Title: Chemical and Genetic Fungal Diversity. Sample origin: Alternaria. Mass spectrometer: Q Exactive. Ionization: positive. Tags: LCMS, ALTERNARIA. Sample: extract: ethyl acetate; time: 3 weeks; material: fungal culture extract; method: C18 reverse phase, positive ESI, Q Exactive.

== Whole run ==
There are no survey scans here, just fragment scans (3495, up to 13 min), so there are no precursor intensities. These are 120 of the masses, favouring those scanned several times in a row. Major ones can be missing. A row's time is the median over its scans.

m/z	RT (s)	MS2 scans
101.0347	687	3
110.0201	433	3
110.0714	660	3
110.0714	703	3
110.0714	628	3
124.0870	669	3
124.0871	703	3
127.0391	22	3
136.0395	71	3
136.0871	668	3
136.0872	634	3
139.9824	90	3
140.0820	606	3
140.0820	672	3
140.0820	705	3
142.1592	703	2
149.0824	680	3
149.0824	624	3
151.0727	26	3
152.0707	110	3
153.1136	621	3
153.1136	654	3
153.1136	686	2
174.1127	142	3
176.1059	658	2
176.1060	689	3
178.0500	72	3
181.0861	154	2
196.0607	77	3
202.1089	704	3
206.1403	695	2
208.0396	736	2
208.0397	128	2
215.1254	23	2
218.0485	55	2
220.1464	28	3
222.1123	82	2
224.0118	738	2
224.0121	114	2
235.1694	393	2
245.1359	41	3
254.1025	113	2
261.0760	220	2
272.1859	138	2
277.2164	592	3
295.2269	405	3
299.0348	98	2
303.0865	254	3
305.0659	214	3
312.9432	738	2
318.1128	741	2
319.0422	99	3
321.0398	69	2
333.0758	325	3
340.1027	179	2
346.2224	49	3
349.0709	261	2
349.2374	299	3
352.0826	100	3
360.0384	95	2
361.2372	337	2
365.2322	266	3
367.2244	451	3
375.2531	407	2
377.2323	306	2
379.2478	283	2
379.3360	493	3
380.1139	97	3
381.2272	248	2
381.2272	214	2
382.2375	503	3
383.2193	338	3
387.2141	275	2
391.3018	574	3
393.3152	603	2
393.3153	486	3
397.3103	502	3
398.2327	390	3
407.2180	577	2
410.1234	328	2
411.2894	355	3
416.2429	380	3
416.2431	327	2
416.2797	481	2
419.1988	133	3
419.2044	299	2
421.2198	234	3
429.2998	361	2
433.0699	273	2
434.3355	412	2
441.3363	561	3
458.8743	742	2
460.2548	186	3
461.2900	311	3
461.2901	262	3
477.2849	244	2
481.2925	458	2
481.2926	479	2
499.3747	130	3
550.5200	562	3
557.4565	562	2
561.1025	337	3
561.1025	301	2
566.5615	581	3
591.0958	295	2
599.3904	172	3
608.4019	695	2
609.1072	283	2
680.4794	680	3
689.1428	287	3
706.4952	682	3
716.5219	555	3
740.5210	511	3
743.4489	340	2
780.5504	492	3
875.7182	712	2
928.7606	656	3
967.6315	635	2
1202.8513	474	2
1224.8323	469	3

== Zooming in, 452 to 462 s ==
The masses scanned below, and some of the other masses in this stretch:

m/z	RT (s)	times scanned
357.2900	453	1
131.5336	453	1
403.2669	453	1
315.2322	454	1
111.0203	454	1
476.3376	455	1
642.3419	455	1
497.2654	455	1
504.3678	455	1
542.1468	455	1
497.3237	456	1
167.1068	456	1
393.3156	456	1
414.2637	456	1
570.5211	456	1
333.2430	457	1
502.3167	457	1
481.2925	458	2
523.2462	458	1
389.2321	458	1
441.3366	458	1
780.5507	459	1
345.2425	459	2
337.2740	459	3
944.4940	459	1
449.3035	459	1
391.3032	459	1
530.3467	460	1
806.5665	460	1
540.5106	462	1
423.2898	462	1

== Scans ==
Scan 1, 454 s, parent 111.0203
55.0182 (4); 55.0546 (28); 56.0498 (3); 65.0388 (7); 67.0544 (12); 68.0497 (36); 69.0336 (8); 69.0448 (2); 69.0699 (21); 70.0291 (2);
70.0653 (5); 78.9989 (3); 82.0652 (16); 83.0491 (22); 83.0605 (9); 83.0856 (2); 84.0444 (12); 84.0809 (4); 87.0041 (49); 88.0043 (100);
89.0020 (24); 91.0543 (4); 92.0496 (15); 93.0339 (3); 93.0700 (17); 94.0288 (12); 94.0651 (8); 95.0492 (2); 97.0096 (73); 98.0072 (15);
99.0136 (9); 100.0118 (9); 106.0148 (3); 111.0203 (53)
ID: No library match. No confident formula.

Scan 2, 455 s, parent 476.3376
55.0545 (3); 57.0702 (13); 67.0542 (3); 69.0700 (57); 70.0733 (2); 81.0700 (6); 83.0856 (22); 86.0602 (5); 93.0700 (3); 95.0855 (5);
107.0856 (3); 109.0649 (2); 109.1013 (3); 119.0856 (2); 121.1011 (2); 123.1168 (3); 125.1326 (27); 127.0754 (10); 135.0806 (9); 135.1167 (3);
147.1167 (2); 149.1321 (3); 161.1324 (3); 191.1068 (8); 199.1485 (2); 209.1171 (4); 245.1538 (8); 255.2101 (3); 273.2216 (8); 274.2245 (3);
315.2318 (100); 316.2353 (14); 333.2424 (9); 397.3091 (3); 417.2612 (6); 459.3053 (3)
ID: [M+NH4]+ of C28H42O5; a weak lead is Chaxine B, CC(C)C(C)C=CC(C)C1CCC2C(=CC(=O)OC3(C)CCC(O)CC3=O)C(=O)CCC21C or something close to it. Estimated probability 0.51.
Chance of each structure for C28H42O5 [M+NH4]+: Chaxine B, CC(C)C(C)C=CC(C)C1CCC2C(=CC(=O)OC3(C)CCC(O)CC3=O)C(=O)CCC21C (0.33) | CC(C)C(C)C=CC(C)C1CCC2C(=CC(=O)OC3CCC(C)(O)C(=O)C3)C(=O)CCC21C (0.14) | none of these (0.53)
Peak assignments: 57.0702: C4H9+ | 69.0700: C5H9+ | 81.0700: C6H9+ | 83.0856: C6H11+ | 95.0855: C7H11+ | 125.1326: C9H17+ | 127.0754: C7H11O2+ | 135.0806: C9H11O+ | 191.1068: C12H15O2+ | 245.1538: C16H21O2+ | 273.2216: C19H29O+ | 315.2318: C21H31O2+ | 333.2424: C21H33O3+

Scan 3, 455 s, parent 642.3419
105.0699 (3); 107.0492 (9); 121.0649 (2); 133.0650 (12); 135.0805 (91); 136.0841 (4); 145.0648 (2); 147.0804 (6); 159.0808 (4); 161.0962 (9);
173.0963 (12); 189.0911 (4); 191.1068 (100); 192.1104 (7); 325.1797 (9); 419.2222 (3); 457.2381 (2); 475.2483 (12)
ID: [M+NH4]+ of C39H44O7, probably CC(C)(c1ccc(OCC(O)COc2ccc(C(C)(C)c3ccc(OCC4CO4)cc3)cc2)cc1)c1ccc(OCC2CO2)cc1. Estimated probability 0.70. Class: Benzene and substituted derivatives.
Chance of each structure for C39H44O7 [M+NH4]+: CC(C)(c1ccc(OCC(O)COc2ccc(C(C)(C)c3ccc(OCC4CO4)cc3)cc2)cc1)c1ccc(OCC2CO2)cc1 (0.70) | none of these (0.30)
Peak assignments: 107.0492: C7H7O+ | 133.0650: C9H9O+ | 135.0805: C9H11O+ | 147.0804: C10H11O+ | 159.0808: C11H11O+ | 161.0962: C11H13O+ | 173.0963: C12H13O+ | 189.0911: C12H13O2+ | 191.1068: C12H15O2+ | 325.1797: C21H25O3+ | 475.2483: C30H35O5+

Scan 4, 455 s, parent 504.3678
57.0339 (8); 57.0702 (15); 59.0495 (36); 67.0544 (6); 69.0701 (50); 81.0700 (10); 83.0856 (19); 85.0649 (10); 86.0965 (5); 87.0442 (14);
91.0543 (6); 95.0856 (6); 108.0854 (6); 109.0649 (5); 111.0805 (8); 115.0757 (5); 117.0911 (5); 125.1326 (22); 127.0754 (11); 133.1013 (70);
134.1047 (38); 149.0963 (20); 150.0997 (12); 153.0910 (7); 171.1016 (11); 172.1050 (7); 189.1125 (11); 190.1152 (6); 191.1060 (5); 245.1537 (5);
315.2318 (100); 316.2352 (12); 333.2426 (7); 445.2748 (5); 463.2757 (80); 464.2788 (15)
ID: Best ion formula, uncertain: C30H50NO5+. Estimated probability 0.59.
Peak assignments: 57.0339: C3H5O+ | 57.0702: C4H9+ | 59.0495: C3H7O+ | 67.0544: C5H7+ | 69.0701: C5H9+ | 81.0700: C6H9+ | 83.0856: C6H11+ | 85.0649: C5H9O+ | 87.0442: C4H7O2+ | 91.0543: C7H7+ | 95.0856: C7H11+ | 109.0649: C7H9O+ | 111.0805: C7H11O+ | 115.0757: C6H11O2+ | 117.0911: C6H13O2+ | 125.1326: C9H17+ | 127.0754: C7H11O2+ | 133.1013: C10H13+ | 149.0963: C10H13O+ | 153.0910: C9H13O2+ | 171.1016: C9H15O3+ | 189.1125: C9H17O4+ | 191.1060: C12H15O2+ | 245.1537: C16H21O2+ | 315.2318: C21H31O2+ | 333.2426: C21H33O3+

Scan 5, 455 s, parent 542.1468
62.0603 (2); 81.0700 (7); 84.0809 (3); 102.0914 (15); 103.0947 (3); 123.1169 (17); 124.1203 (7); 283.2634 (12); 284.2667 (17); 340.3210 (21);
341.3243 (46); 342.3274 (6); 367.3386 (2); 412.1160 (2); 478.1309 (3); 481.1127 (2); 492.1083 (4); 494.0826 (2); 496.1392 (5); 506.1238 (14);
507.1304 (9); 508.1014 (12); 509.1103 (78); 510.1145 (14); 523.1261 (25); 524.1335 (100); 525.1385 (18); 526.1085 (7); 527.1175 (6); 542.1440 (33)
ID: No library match. No confident formula. Fragments with one fitting formula: 123.1169 C9H15+, 102.0914 C5H12NO+, 81.0700 C6H9+.

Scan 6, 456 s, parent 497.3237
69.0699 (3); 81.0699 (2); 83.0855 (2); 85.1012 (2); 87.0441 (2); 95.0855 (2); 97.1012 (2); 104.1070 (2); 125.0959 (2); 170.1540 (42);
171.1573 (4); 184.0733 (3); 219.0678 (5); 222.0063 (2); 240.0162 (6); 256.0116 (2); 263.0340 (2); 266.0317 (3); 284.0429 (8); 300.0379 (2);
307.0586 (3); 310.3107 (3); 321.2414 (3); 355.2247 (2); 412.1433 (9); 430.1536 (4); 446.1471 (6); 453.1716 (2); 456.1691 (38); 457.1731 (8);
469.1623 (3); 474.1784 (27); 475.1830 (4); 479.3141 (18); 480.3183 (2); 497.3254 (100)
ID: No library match. No confident formula. Neutral losses: H2O to 479.3141. Fragments with one fitting formula: 170.1540 C10H20NO+, 81.0699 C6H9+, 69.0699 C5H9+.

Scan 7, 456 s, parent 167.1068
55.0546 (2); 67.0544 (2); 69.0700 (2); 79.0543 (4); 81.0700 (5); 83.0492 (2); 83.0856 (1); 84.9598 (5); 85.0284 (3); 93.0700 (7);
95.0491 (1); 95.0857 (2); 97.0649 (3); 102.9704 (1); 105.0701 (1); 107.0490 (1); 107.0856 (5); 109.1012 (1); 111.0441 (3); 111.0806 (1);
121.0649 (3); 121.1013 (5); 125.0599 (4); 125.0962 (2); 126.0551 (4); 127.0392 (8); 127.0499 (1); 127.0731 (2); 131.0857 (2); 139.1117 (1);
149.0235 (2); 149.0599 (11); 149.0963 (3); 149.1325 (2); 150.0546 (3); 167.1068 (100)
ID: Ion formula C10H15O2+; adduct and structure open. Estimated probability 1.00.
Peak assignments: 55.0546: C4H7+ | 67.0544: C5H7+ | 69.0700: C5H9+ (loss of C5H6O2) | 79.0543: C6H7+ (loss of C4H8O2) | 81.0700: C6H9+ (loss of C4H6O2) | 83.0492: C5H7O+ (loss of C5H8O) | 83.0856: C6H11+ (loss of C4H4O2) | 85.0284: C4H5O2+ (loss of C6H10) | 93.0700: C7H9+ (loss of C3H6O2) | 95.0491: C6H7O+ (loss of C4H8O) | 95.0857: C7H11+ (loss of C3H4O2) | 97.0649: C6H9O+ (loss of C4H6O) | 105.0701: C8H9+ (loss of C2H6O2) | 107.0490: C7H7O+ (loss of C3H8O) | 107.0856: C8H11+ (loss of C2H4O2) | 109.1012: C8H13+ (loss of C2H2O2) | 111.0441: C6H7O2+ (loss of C4H8) | 111.0806: C7H11O+ (loss of C3H4O) | 121.0649: C8H9O+ (loss of C2H6O) | 125.0599: C7H9O2+ (loss of C3H6) | 125.0962: C8H13O+ (loss of C2H2O) | 131.0857: C10H11+ (loss of 2 H2O) | 139.1117: C9H15O+ (loss of CO) | 149.0963: C10H13O+ (loss of H2O) | 167.1068: precursor

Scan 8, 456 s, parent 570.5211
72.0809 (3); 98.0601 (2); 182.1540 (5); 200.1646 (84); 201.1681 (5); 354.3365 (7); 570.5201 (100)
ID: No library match. Tentative formulas, best first: C33H68N3O4+ 0.16.

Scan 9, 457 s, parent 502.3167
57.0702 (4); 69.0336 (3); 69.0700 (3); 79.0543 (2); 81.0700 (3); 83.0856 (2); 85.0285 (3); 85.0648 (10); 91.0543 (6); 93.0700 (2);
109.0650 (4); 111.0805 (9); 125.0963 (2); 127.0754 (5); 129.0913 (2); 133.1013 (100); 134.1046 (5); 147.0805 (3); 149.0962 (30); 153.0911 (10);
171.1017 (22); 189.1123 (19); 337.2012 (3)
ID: Level 3: C29H40O6 | [M+NH4]+ | CCCc1ccc(C2OC(C(O)CO)C3OC(c4ccc(CCC)cc4)OC(CCC)C3O2)cc1 or isomer.
Peak assignments: 79.0543: C6H7+ | 85.0648: C5H9O+ | 91.0543: C7H7+ | 109.0650: C7H9O+ | 133.1013: C10H13+ | 147.0805: C10H11O+ | 149.0962: C10H13O+ | 153.0911: C9H13O2+ | 171.1017: C9H15O3+ | 189.1123: C9H17O4+

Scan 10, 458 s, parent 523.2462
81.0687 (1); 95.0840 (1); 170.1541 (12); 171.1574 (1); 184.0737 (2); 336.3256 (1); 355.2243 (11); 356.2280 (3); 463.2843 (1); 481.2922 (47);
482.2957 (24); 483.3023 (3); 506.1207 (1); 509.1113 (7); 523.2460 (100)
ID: Elutes with scan 9, and the two masses fit one molecule, C29H40O6, as [M+NH4]+ there and [M+K]+ here. So this ion is probably C29H40KO6+.

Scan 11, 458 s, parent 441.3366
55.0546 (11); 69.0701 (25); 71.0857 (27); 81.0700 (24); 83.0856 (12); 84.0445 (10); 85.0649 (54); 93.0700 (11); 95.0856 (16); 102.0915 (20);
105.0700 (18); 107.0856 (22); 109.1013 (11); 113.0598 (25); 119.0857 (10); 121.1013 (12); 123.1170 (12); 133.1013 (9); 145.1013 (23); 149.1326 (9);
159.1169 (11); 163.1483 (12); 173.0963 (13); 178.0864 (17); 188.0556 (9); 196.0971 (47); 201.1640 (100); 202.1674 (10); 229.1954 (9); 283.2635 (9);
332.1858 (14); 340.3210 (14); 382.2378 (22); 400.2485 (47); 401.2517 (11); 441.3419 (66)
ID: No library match. No confident formula. Fragments with one fitting formula: 163.1483 C12H19+, 159.1169 C12H15+, 149.1326 C11H17+, 145.1013 C11H13+, 133.1013 C10H13+, 123.1170 C9H15+, 119.0857 C9H11+, 113.0598 C6H9O2+, 109.1013 C8H13+, 107.0856 C8H11+, 105.0700 C8H9+, 102.0915 C5H12NO+, 95.0856 C7H11+, 93.0700 C7H9+, 85.0649 C5H9O+, 84.0445 C4H6NO+, 83.0856 C6H11+, 81.0700 C6H9+, 71.0857 C5H11+, 69.0701 C5H9+, 55.0546 C4H7+.

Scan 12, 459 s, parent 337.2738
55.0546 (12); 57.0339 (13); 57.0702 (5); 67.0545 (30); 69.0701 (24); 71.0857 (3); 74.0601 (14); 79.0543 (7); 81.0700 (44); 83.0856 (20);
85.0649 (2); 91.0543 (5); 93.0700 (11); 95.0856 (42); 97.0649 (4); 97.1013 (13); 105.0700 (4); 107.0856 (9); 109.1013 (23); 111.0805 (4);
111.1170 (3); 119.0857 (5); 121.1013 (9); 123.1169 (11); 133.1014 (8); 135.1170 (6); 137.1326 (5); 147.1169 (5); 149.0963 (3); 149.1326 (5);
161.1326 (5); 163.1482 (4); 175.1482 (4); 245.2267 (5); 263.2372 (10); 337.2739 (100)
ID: Likely the lipid MG 18:2 (C21H38O4, [M+H-H2O]+). Estimated probability 0.70.
Peak assignments: 55.0546: C4H7+ | 57.0339: C3H5O+ | 57.0702: C4H9+ | 67.0545: C5H7+ | 69.0701: C5H9+ | 71.0857: C5H11+ | 79.0543: C6H7+ | 81.0700: C6H9+ | 83.0856: C6H11+ | 85.0649: C5H9O+ | 91.0543: C7H7+ | 93.0700: C7H9+ | 95.0856: C7H11+ | 97.0649: C6H9O+ | 97.1013: C7H13+ | 105.0700: C8H9+ | 107.0856: C8H11+ | 109.1013: C8H13+ | 111.0805: C7H11O+ | 111.1170: C8H15+ | 119.0857: C9H11+ | 123.1169: C9H15+ | 133.1014: C10H13+ | 135.1170: C10H15+ | 137.1326: C10H17+ | 147.1169: C11H15+ | 149.0963: C10H13O+ | 149.1326: C11H17+ | 161.1326: C12H17+ | 163.1482: C12H19+ | 175.1482: C13H19+ | 245.2267: C18H29+ (loss of C3H8O3) | 263.2372: C18H31O+ (loss of C3H6O2) | 337.2739: precursor

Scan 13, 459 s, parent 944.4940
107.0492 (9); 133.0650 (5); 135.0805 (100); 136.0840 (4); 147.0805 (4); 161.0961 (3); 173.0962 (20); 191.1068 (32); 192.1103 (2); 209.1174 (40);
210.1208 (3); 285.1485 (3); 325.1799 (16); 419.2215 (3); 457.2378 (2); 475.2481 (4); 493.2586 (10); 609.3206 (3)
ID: Ion C57H70NO11+, likely [M+NH4]+ of C57H66O11; structure open. Estimated probability 0.85.
Chance of each structure for C57H66O11 [M+NH4]+: CC(C)(c1ccc(OCC(O)CO)cc1)c1ccc(OCC(O)COc2ccc(C(C)(C)c3ccc(OCC(O)COc4ccc(C(C)(C)c5ccc(OCC6CO6)cc5)cc4)cc3)cc2)cc1 (in silico) (0.16) | none of these (0.84)
Peak assignments: 107.0492: C7H7O+ | 133.0650: C9H9O+ | 135.0805: C9H11O+ | 173.0962: C12H13O+ | 191.1068: C12H15O2+ | 209.1174: C12H17O3+ | 325.1799: C21H25O3+ | 493.2586: C30H37O6+

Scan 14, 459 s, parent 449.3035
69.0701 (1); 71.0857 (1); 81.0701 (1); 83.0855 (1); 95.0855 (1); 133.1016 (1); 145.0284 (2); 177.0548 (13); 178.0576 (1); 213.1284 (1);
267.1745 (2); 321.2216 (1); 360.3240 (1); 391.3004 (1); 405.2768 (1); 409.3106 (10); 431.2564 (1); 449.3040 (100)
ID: Best ion formula, uncertain: C28H42NaO3+. Another ion of the same compound would help confirm this. Estimated probability 0.84.
Peak assignments: 69.0701: C5H9+ | 71.0857: C5H11+ | 81.0701: C6H9+ | 83.0855: C6H11+ | 95.0855: C7H11+ | 133.1016: C10H13+ | 145.0284: C9H5O2+ | 177.0548: C10H9O3+ | 213.1284: C15H17O+ | 267.1745: C19H23O+ | 321.2216: C23H29O+ | 391.3004: C28H39O+ | 405.2768: C26H38NaO2+ (loss of C2H4O) | 409.3106: C28H41O2+ (loss of HNaO) | 449.3040: precursor

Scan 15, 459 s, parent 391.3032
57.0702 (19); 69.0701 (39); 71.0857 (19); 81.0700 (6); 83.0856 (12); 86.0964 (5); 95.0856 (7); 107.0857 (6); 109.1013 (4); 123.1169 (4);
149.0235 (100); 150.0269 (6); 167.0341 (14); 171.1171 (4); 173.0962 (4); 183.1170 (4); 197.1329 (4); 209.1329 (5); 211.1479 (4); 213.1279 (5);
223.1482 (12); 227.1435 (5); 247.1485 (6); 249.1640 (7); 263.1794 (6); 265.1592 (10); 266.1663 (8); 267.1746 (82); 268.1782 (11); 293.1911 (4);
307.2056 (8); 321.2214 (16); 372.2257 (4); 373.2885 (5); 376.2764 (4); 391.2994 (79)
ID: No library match. No confident formula. Fragments with one fitting formula: 107.0857 C8H11+, 95.0856 C7H11+, 86.0964 C5H12N+, 83.0856 C6H11+, 81.0700 C6H9+, 71.0857 C5H11+, 69.0701 C5H9+, 57.0702 C4H9+.

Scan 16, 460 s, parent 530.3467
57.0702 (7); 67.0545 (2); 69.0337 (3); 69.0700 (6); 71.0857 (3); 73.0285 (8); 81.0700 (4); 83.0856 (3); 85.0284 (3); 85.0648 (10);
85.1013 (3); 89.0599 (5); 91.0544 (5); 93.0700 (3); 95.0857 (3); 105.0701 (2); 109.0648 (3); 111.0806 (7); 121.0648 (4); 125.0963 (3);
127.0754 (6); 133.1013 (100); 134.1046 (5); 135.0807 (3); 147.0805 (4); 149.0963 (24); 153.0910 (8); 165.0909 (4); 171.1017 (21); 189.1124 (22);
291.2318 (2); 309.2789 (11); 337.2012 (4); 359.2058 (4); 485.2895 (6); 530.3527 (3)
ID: Ion C31H48NO6+, likely [M+NH4]+ of C31H44O6; structure open. Estimated probability 0.88.
Peak assignments: 57.0702: C4H9+ | 69.0700: C5H9+ | 73.0285: C3H5O2+ | 85.0648: C5H9O+ | 91.0544: C7H7+ | 111.0806: C7H11O+ | 121.0648: C8H9O+ | 127.0754: C7H11O2+ | 133.1013: C10H13+ | 147.0805: C10H11O+ | 149.0963: C10H13O+ | 153.0910: C9H13O2+ | 165.0909: C10H13O2+ | 171.1017: C9H15O3+ | 189.1124: C9H17O4+ | 309.2789: C20H37O2+ | 337.2012: C19H29O5+ | 485.2895: C29H41O6+ (loss of C2H7N) | 530.3527: precursor

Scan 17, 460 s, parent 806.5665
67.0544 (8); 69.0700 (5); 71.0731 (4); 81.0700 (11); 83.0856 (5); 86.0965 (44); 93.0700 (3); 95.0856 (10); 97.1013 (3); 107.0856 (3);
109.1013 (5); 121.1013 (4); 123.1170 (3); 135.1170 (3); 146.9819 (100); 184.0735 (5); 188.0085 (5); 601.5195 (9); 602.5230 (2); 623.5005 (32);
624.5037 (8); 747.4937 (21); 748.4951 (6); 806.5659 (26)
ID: Ion C44H82NNaO8P+, likely [M+Na]+ of C44H82NO8P; structure open. Estimated probability 0.84. Class: Glycerophospholipids.
Peak assignments: 67.0544: C5H7+ | 69.0700: C5H9+ | 81.0700: C6H9+ | 83.0856: C6H11+ | 86.0965: C5H12N+ | 95.0856: C7H11+ | 109.1013: C8H13+ | 146.9819: C2H5NaO4P+ | 188.0085: C4H8NNaO4P+ | 601.5195: C39H69O4+ | 747.4937: C41H73NaO8P+ (loss of C3H9N) | 806.5659: precursor

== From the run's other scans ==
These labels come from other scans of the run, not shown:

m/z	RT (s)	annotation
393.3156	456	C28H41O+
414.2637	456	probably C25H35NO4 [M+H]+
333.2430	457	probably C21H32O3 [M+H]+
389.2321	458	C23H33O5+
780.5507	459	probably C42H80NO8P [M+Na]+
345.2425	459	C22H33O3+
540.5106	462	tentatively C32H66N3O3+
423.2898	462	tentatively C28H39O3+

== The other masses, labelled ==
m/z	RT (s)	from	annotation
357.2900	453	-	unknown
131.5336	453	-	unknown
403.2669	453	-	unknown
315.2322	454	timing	probably [M+H-H2O]+ of the molecule that gives 333.2430 (C21H32O3)
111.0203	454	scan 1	unknown
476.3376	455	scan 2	tentatively Chaxine B or an isomer, C28H42O5 [M+NH4]+
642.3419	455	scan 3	likely CC(C)(c1ccc(OCC(O)COc2ccc(C(C)(C)c3ccc(OCC4CO4)cc3)cc2)cc1)c1ccc(OCC2CO2)cc1, C39H44O7 [M+NH4]+, usually a lab contaminant
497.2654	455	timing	probably [M+K]+ of the molecule that gives 476.3376 (tentatively Chaxine B or an isomer)
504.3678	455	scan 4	tentatively C30H50NO5+
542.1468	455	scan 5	unknown
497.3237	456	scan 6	unknown
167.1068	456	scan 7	C10H15O2+
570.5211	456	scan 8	unknown
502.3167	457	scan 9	tentatively CCCc1ccc(C2OC(C(O)CO)C3OC(c4ccc(CCC)cc4)OC(CCC)C3O2)cc1 or an isomer, C29H40O6 [M+NH4]+
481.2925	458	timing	probably [M+Na]+ of the molecule that gives 476.3376 (tentatively Chaxine B or an isomer)
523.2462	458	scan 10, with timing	probably [M+K]+ of the molecule that gives 502.3167 (C29H40O6)
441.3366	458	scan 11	unknown
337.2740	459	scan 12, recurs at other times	likely MG 18:2, C21H38O4 [M+H-H2O]+ (perhaps background, or a peak's tail)
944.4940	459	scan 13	probably C57H66O11 [M+NH4]+
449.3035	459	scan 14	tentatively C28H42NaO3+
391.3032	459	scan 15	unknown
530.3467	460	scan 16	probably C31H44O6 [M+NH4]+
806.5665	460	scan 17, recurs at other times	probably C44H82NO8P [M+Na]+ (perhaps background, or a peak's tail)

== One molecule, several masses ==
- At 455 s, 3 masses probably come from one molecule, tentatively Chaxine B or an isomer (C28H42O5): 476.3376 [M+NH4]+, 481.2925 [M+Na]+ and 497.2654 [M+K]+.
- At 457 s, 2 masses probably come from one molecule, C21H32O3: 333.2430 [M+H]+ and 315.2322 [M+H-H2O]+.
- At 457 s, 2 masses probably come from one molecule, tentatively CCCc1ccc(C2OC(C(O)CO)C3OC(c4ccc(CCC)cc4)OC(CCC)C3O2)cc1 or an isomer (C29H40O6): 502.3167 [M+NH4]+ and 523.2462 [M+K]+.